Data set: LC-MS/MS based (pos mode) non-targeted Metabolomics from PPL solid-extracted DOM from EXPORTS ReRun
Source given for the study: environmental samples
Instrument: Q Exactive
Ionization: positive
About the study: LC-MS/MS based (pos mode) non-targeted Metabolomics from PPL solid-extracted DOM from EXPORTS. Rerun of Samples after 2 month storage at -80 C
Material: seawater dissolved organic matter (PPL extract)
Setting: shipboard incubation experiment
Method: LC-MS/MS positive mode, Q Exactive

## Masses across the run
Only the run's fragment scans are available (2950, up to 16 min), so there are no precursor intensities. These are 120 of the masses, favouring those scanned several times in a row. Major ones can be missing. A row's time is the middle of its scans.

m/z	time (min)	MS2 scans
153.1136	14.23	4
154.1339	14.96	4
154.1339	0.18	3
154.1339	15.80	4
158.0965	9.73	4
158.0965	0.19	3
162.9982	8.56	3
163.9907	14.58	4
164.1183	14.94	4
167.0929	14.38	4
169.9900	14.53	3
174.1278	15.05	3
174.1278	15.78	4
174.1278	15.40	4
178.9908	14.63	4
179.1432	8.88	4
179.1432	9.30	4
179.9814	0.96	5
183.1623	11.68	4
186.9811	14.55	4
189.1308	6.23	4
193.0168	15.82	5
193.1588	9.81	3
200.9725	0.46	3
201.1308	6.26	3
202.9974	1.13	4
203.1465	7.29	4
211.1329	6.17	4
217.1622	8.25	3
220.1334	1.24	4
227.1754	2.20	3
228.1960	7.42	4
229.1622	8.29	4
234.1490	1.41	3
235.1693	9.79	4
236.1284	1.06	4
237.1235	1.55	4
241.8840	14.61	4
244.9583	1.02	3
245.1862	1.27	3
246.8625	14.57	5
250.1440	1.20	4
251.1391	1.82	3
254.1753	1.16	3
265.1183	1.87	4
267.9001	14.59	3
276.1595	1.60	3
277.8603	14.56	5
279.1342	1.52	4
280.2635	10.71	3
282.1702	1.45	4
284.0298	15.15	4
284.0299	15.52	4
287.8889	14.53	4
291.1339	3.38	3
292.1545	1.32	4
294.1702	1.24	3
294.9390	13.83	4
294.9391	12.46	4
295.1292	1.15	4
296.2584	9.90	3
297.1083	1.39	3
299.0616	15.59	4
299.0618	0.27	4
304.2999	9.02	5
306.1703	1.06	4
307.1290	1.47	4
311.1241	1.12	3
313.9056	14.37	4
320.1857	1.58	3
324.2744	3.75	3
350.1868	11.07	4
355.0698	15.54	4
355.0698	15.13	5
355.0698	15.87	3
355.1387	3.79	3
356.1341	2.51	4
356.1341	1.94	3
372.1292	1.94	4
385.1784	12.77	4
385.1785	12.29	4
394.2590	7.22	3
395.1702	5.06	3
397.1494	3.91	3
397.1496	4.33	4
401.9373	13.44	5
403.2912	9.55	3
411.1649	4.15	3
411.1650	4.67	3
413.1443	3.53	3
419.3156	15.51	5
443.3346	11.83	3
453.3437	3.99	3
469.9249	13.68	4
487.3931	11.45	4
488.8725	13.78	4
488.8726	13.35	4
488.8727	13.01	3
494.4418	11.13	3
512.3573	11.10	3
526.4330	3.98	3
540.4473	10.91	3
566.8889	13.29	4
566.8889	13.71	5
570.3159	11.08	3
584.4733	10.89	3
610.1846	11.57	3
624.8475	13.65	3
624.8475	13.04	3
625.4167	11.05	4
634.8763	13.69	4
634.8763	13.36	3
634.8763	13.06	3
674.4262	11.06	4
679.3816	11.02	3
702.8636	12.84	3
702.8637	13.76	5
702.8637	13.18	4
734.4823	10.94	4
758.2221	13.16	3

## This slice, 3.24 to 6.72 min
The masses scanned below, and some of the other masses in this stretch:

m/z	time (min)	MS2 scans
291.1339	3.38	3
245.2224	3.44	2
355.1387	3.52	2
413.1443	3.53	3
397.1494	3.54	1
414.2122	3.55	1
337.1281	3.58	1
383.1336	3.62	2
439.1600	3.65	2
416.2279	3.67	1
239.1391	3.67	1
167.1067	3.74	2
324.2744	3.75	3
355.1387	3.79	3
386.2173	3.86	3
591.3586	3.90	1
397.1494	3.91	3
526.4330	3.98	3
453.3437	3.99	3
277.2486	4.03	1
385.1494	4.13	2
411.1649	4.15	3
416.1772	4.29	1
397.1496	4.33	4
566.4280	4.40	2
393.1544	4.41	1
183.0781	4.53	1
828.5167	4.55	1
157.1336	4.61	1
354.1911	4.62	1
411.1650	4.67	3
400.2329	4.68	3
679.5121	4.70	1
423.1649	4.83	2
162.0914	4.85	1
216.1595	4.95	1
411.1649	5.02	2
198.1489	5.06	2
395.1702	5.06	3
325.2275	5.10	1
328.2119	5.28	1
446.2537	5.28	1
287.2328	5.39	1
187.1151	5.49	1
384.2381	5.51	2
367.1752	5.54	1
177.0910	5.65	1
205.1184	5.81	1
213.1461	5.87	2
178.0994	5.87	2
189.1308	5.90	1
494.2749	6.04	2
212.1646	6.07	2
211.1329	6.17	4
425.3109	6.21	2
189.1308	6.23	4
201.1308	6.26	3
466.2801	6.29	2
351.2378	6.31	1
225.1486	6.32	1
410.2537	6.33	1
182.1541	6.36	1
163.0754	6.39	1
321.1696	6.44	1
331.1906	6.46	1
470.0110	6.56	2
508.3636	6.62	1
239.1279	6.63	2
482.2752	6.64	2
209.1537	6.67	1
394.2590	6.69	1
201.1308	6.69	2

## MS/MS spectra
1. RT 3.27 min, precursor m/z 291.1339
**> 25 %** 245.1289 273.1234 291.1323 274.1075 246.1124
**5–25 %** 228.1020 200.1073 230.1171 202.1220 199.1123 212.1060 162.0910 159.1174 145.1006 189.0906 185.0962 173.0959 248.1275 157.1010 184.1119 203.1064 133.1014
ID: Composition C15H19N2O4+; not identified further.
Fragment ions:
133.1014: C10H13+
145.1006: C11H13+
157.1010: C12H13+
159.1174: C12H15+
162.0910: C10H12NO+
173.0959: C12H13O+
184.1119: C13H14N+
185.0962: C13H13O+
189.0906: C12H13O2+
199.1123: C14H15O+
200.1073: C13H14NO+
203.1064: C13H15O2+
228.1020: C14H14NO2+
245.1289: C14H17N2O2+
246.1124: C14H16NO3+
273.1234: C15H17N2O3+
274.1075: C15H16NO4+
291.1323: precursor

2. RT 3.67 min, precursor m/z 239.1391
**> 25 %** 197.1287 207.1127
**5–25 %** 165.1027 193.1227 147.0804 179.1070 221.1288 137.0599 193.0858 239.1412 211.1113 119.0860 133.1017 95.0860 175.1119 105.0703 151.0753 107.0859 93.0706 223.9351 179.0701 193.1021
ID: Likely formula C12H18N2O3 ([M+H]+, ion C12H19N2O3+).
Fragment ions:
93.0706: C7H9+
95.0860: C7H11+
105.0703: C8H9+
107.0859: C8H11+
119.0860: C9H11+
133.1017: C10H13+
137.0599: C8H9O2+
147.0804: C10H11O+
151.0753: C9H11O2+
165.1027: C9H13N2O+
179.0701: C10H11O3+
179.1070: C11H15O2+
193.0858: C11H13O3+
197.1287: C10H17N2O2+
207.1127: C11H15N2O2+
221.1288: C12H17N2O2+
239.1412: precursor

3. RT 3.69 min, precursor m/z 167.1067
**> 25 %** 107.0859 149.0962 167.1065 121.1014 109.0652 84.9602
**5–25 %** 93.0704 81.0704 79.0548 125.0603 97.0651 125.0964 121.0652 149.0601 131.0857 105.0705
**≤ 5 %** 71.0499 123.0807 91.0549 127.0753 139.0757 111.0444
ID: Composition C10H15O2+; not identified further.
Fragment ions:
71.0499: C4H7O+
79.0548: C6H7+
81.0704: C6H9+
91.0549: C7H7+
93.0704: C7H9+
97.0651: C6H9O+
105.0705: C8H9+
107.0859: C8H11+
109.0652: C7H9O+
121.0652: C8H9O+
121.1014: C9H13+
123.0807: C8H11O+
125.0603: C7H9O2+
125.0964: C8H13O+
131.0857: C10H11+
149.0962: C10H13O+
167.1065: precursor

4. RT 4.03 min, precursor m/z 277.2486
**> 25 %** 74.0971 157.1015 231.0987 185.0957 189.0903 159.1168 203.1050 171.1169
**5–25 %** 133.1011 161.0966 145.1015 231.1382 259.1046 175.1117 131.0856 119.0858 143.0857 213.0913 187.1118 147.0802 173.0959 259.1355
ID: Low-mass fragments fit 74.0971 C4H12N+. No confident formula. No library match.

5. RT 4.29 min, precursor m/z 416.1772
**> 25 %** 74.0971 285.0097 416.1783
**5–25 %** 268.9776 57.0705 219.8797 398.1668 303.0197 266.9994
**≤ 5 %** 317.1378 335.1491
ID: Reads as siloxane background ion. A better scan would help confirm this.

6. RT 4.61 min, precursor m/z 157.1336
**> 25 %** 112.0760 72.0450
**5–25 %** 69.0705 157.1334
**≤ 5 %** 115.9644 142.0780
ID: Likely formula C8H16N2O ([M+H]+, ion C8H17N2O+).
Fragment ions:
69.0705: C5H9+
72.0450: C3H6NO+
112.0760: C6H10NO+
157.1334: precursor
Candidates for C8H16N2O [M+H]+, with the chance of each:
N,N-dimethylpiperidine-1-carboxamide, CN(C)C(=O)N1CCCCC1 (43%)
not listed (57%)

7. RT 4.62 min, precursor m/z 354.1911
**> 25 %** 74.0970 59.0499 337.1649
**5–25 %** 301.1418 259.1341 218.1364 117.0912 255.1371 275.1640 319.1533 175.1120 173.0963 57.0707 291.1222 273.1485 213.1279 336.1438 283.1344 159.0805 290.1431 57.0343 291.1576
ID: Composition C18H28NO6+; not identified further.
Fragment ions:
57.0343: C3H5O+
57.0707: C4H9+
59.0499: C3H7O+
117.0912: C6H13O2+
159.0805: C11H11O+
173.0963: C12H13O+
175.1120: C12H15O+
213.1279: C15H17O+
259.1341: C16H19O3+
273.1485: C17H21O3+
275.1640: C17H23O3+
283.1344: C18H19O3+
337.1649: C18H25O6+

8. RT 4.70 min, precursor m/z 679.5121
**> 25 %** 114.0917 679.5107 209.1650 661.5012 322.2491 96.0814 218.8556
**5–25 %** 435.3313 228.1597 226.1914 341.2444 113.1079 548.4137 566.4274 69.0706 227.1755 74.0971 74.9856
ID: Composition C36H67N6O6+; not identified further. Likely class: Lactams.
Fragment ions:
69.0706: C5H9+
74.0971: C4H12N+
96.0814: C6H10N+
113.1079: C6H13N2+
114.0917: C6H12NO+
209.1650: C12H21N2O+
226.1914: C12H24N3O+
227.1755: C12H23N2O2+
228.1597: C12H22NO3+
322.2491: C18H32N3O2+
341.2444: C18H33N2O4+
661.5012: C36H65N6O5+
679.5107: precursor

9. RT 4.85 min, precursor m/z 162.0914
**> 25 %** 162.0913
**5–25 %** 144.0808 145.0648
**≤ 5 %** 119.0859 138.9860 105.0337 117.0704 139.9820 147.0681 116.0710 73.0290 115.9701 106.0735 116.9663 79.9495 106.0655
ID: Likely formula C10H11NO ([M+H]+, ion C10H12NO+).
Fragment ions:
105.0337: C7H5O+
106.0655: C7H8N+
117.0704: C9H9+
119.0859: C9H11+
144.0808: C10H10N+
145.0648: C10H9O+
162.0913: precursor

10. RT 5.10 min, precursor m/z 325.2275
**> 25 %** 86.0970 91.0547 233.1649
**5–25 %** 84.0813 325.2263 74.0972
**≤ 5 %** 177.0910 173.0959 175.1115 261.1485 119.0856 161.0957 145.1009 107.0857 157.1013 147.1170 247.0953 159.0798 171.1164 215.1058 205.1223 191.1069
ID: [M]+ of C21H29N2O; probably Denatonium, CC[N+](CC)(CC(=O)Nc1c(C)cccc1C)Cc1ccccc1 or a near isomer.
Fragment ions:
74.0972: C4H12N+
84.0813: C5H10N+
86.0970: C5H12N+
91.0547: C7H7+
173.0959: C12H13O+
175.1115: C12H15O+
233.1649: C14H21N2O+
325.2263: precursor
Candidates for C21H29N2O [M]+, with the chance of each:
Denatonium, CC[N+](CC)(CC(=O)Nc1c(C)cccc1C)Cc1ccccc1 (44%)
not listed (56%)

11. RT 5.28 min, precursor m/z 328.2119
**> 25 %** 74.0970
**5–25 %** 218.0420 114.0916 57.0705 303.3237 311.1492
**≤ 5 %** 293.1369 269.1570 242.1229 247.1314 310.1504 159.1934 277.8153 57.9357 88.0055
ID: Ion formula probably C17H30NO5+. This spectrum alone may not be enough to confirm it.
Fragment ions:
57.0705: C4H9+

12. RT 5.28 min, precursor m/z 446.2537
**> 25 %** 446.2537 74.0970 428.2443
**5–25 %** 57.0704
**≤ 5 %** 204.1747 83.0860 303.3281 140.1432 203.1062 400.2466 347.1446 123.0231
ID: Level 4: C25H35NO6 | [M+H]+.
Fragment ions:
57.0704: C4H9+
74.0970: C4H12N+
83.0860: C6H11+
140.1432: C9H18N+
204.1747: C14H22N+
428.2443: C25H34NO5+
446.2537: precursor

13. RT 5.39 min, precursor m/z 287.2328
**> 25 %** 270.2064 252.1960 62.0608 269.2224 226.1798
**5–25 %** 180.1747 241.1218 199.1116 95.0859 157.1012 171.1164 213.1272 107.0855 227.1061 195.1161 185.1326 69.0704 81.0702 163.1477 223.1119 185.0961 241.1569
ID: Likely formula C15H30N2O3 ([M+H]+, ion C15H31N2O3+).
Fragment ions:
62.0608: C2H8NO+
69.0704: C5H9+
81.0702: C6H9+
95.0859: C7H11+
107.0855: C8H11+
157.1012: C12H13+
163.1477: C12H19+
180.1747: C12H22N+
226.1798: C13H24NO2+
252.1960: C15H26NO2+
269.2224: C15H29N2O2+
270.2064: C15H28NO3+
Candidates for C15H30N2O3 [M+H]+, with the chance of each:
NC(=O)CCCCCCCCCCCC(=O)NCCO (in silico) (13%)
not listed (87%)

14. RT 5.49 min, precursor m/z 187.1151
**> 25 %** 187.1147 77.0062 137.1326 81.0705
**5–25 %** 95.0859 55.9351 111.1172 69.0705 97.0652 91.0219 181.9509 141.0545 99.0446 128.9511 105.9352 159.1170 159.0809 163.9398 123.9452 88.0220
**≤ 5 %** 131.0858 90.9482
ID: Likely formula C10H18OS ([M+H]+, ion C10H19OS+).
Fragment ions:
69.0705: C5H9+
77.0062: C2H5OS+
81.0705: C6H9+
91.0219: C3H7OS+
95.0859: C7H11+
97.0652: C6H9O+
111.1172: C8H15+
137.1326: C10H17+
187.1147: precursor
Candidates for C10H18OS [M+H]+, with the chance of each:
2-hydroxysulfanyl-1,7,7-trimethylbicyclo[2.2.1]heptane, CC1(C)C2CCC1(C)C(SO)C2 (17%)
not listed (83%)

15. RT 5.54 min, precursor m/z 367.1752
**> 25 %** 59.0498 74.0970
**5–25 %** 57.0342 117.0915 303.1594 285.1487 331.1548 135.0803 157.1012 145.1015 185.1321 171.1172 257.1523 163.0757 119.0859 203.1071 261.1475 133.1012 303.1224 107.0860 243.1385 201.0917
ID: Likely formula C19H26O7 ([M+H]+, ion C19H27O7+).
Fragment ions:
57.0342: C3H5O+
59.0498: C3H7O+
107.0860: C8H11+
117.0915: C6H13O2+
119.0859: C9H11+
133.1012: C10H13+
135.0803: C9H11O+
145.1015: C11H13+
157.1012: C12H13+
163.0757: C10H11O2+
171.1172: C13H15+
185.1321: C14H17+
201.0917: C13H13O2+
203.1071: C13H15O2+
243.1385: C16H19O2+
285.1487: C18H21O3+
303.1594: C18H23O4+
331.1548: C19H23O5+

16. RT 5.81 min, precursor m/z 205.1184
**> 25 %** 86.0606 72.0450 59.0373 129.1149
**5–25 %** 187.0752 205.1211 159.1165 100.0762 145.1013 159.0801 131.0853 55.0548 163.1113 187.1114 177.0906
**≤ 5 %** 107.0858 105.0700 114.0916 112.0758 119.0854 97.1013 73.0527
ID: Likely formula C8H16N2O4 ([M+H]+, ion C8H17N2O4+).
Fragment ions:
55.0548: C4H7+
72.0450: C3H6NO+
86.0606: C4H8NO+
97.1013: C7H13+
100.0762: C5H10NO+
112.0758: C6H10NO+
114.0916: C6H12NO+
205.1211: precursor
Candidates for C8H16N2O4 [M+H]+, with the chance of each:
(8-amino-8-oxooctyl) nitrate, NC(=O)CCCCCCCO[N+](=O)[O-] (37%)
not listed (63%)

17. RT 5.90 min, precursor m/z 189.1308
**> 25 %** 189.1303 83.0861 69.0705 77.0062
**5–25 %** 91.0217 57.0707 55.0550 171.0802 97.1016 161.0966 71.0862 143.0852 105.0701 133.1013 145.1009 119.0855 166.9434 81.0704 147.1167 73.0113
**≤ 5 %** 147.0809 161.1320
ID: Composition C10H21OS+; not identified further.
Fragment ions:
55.0550: C4H7+
57.0707: C4H9+
69.0705: C5H9+
71.0862: C5H11+
73.0113: C3H5S+
77.0062: C2H5OS+
81.0704: C6H9+
83.0861: C6H11+
91.0217: C3H7OS+
97.1016: C7H13+
189.1303: precursor
Candidates for C10H20OS [M+H]+, with the chance of each:
1-hydroxysulfanyldec-1-ene, CCCCCCCCC=CSO (18%)
not listed (82%)

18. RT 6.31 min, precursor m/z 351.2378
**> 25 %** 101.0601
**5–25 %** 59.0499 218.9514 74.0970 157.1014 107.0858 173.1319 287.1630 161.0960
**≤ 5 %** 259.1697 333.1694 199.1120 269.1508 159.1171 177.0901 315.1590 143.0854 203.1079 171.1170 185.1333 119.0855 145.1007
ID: Ion formula probably C17H35O7+.
Fragment ions:
59.0499: C3H7O+
101.0601: C5H9O2+
107.0858: C8H11+
157.1014: C12H13+
159.1171: C12H15+
161.0960: C11H13O+

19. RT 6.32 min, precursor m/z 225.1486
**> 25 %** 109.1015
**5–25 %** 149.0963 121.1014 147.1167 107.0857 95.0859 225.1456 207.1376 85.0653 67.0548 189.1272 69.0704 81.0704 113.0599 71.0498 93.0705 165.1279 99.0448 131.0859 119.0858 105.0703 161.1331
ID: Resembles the [M+H-H2O]+ spectrum of 3-hydroxy-4-decenoic acid (CCCCCC=CC(O)CC(=O)O, m/z 169.1223); the precursor differs by +C3H4O. Ion formula C13H21O3+. The link is tentative.
Fragment ions:
67.0548: C5H7+
69.0704: C5H9+
71.0498: C4H7O+
81.0704: C6H9+
85.0653: C5H9O+
93.0705: C7H9+
95.0859: C7H11+
99.0448: C5H7O2+
105.0703: C8H9+
107.0857: C8H11+
109.1015: C8H13+
113.0599: C6H9O2+
131.0859: C10H11+
149.0963: C10H13O+
165.1279: C11H17O+
189.1272: C13H17O+
207.1376: C13H19O2+

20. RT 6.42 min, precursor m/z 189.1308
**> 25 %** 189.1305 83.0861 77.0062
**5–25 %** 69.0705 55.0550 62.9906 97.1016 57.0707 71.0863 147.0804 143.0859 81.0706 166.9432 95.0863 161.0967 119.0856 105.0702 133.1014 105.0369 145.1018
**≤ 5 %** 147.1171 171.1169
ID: Composition C10H21OS+; not identified further.
Fragment ions:
55.0550: C4H7+
57.0707: C4H9+
62.9906: CH3OS+
69.0705: C5H9+
71.0863: C5H11+
77.0062: C2H5OS+
81.0706: C6H9+
83.0861: C6H11+
95.0863: C7H11+
97.1016: C7H13+
105.0369: C4H9OS+
189.1305: precursor
Candidates for C10H20OS [M+H]+, with the chance of each:
1-hydroxysulfanyldec-1-ene, CCCCCCCCC=CSO (18%)
not listed (82%)

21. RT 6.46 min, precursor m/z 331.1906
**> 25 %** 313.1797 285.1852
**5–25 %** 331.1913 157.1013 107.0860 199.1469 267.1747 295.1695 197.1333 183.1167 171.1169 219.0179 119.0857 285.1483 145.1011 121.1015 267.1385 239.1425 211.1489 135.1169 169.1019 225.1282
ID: Composition C20H27O4+; not identified further.
Fragment ions:
107.0860: C8H11+
119.0857: C9H11+
121.1015: C9H13+
135.1169: C10H15+
145.1011: C11H13+
157.1013: C12H13+
169.1019: C13H13+
171.1169: C13H15+
183.1167: C14H15+
197.1333: C15H17+
211.1489: C16H19+
225.1282: C16H17O+
267.1385: C18H19O2+
267.1747: C19H23O+
285.1852: C19H25O2+
295.1695: C20H23O2+
313.1797: C20H25O3+
331.1913: precursor

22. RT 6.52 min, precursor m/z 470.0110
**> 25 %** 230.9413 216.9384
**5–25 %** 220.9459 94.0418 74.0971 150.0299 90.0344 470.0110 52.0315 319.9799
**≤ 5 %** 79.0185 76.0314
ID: Iodonitrotetrazolium, C19H13IN5O2, [M]+, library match (level 2). SMILES c1(I)ccc(-n2nc(-c3ccccc3)n[n+]2-c2ccc([N+](=O)[O-])cc2)cc1

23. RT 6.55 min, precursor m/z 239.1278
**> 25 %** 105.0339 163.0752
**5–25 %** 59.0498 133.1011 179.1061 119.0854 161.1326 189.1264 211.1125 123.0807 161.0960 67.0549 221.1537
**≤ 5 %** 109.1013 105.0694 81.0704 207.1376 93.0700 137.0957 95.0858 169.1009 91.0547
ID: Likely formula C13H18O4 ([M+H]+, ion C13H19O4+).
Fragment ions:
59.0498: C3H7O+
67.0549: C5H7+
81.0704: C6H9+
91.0547: C7H7+
93.0700: C7H9+
95.0858: C7H11+
105.0339: C7H5O+
105.0694: C8H9+
109.1013: C8H13+
119.0854: C9H11+
123.0807: C8H11O+
133.1011: C10H13+
137.0957: C9H13O+
161.0960: C11H13O+
161.1326: C12H17+
163.0752: C10H11O2+

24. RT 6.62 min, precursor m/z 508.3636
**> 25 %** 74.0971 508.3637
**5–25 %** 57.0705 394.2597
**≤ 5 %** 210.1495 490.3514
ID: Formula only (level 4): C29H49NO6, [M+H]+.
Fragment ions:
57.0705: C4H9+
74.0971: C4H12N+
210.1495: C12H20NO2+
394.2597: C22H36NO5+
508.3637: precursor

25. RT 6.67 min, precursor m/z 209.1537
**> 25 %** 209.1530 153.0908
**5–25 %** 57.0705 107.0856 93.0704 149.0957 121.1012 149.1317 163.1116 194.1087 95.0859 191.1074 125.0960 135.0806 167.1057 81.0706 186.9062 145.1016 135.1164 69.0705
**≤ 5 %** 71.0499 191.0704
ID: Composition C13H21O2+; not identified further.
Fragment ions:
57.0705: C4H9+
69.0705: C5H9+
71.0499: C4H7O+
81.0706: C6H9+
93.0704: C7H9+
95.0859: C7H11+
107.0856: C8H11+
121.1012: C9H13+
125.0960: C8H13O+
135.0806: C9H11O+
135.1164: C10H15+
145.1016: C11H13+
149.0957: C10H13O+
153.0908: C9H13O2+
163.1116: C11H15O+
209.1530: precursor

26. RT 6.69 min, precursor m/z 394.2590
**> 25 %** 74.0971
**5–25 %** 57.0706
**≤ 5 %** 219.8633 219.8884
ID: Composition C22H36NO5+; not identified further.
Fragment ions:
57.0706: C4H9+
74.0971: C4H12N+

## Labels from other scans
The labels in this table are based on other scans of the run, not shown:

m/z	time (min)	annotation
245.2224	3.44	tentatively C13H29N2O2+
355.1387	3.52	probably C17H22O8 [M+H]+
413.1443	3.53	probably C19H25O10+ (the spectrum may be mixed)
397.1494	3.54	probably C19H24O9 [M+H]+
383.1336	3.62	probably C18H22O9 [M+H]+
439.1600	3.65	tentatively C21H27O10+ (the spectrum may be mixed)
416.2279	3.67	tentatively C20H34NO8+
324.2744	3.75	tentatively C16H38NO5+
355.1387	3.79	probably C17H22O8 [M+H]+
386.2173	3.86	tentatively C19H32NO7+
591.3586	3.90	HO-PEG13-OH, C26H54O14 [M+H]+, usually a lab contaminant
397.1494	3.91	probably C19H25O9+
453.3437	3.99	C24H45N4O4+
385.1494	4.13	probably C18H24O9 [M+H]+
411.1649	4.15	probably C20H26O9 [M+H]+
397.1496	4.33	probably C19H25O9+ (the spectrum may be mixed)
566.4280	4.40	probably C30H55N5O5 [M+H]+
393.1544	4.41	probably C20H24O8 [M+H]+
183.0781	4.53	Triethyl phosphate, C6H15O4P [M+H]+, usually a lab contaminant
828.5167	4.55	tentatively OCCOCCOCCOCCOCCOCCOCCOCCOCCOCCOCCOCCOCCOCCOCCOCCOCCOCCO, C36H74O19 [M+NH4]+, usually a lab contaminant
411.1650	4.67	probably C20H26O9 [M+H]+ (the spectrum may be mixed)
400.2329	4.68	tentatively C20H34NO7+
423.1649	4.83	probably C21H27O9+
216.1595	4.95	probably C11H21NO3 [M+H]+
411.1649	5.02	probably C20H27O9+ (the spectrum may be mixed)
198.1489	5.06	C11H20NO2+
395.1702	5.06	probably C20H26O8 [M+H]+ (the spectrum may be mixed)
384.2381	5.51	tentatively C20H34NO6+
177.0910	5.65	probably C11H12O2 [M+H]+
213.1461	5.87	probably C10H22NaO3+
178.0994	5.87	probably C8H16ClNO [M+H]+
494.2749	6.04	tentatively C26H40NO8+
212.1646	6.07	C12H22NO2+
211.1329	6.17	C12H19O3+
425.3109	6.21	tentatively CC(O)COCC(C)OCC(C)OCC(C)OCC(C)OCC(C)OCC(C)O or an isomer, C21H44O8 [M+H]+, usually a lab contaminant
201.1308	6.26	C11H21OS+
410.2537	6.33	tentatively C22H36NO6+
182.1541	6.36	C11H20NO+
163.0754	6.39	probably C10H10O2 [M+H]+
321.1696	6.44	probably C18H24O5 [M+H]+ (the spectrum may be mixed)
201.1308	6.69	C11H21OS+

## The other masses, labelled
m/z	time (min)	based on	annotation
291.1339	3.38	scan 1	C15H19N2O4+
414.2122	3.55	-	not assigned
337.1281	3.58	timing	probably [M+H-H2O]+ of the molecule that gives 355.1387 (C17H22O8)
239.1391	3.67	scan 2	probably C12H18N2O3 [M+H]+
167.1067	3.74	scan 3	C10H15O2+
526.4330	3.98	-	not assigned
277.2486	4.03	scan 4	not assigned
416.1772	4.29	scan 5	probably a siloxane background ion
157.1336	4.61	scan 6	probably C8H16N2O [M+H]+
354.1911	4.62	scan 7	C18H28NO6+
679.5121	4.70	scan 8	C36H67N6O6+
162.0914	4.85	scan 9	probably C10H11NO [M+H]+
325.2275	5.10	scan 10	likely Denatonium or an isomer, C21H29N2O [M]+, usually a lab contaminant
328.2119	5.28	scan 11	tentatively C17H30NO5+
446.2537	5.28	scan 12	probably C25H35NO6 [M+H]+
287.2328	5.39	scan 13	probably C15H30N2O3 [M+H]+
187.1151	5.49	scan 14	probably C10H18OS [M+H]+
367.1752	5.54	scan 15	probably C19H26O7 [M+H]+
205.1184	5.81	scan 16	probably C8H16N2O4 [M+H]+
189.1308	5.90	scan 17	C10H21OS+
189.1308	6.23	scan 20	C10H21OS+
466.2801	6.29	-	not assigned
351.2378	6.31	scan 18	tentatively C17H35O7+
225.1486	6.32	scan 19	C13H21O3+
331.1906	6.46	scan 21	C20H27O4+
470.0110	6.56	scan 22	putatively Iodonitrotetrazolium, C19H13IN5O2 [M]+
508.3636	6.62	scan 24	probably C29H49NO6 [M+H]+
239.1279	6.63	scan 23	probably C13H18O4 [M+H]+
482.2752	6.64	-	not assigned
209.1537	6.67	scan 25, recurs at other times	C13H21O2+ (perhaps background, or a peak's tail)
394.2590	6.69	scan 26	C22H36NO5+

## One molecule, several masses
- At 3.52 min, 2 masses probably come from one molecule, C17H22O8: 355.1387 [M+H]+ and 337.1281 [M+H-H2O]+.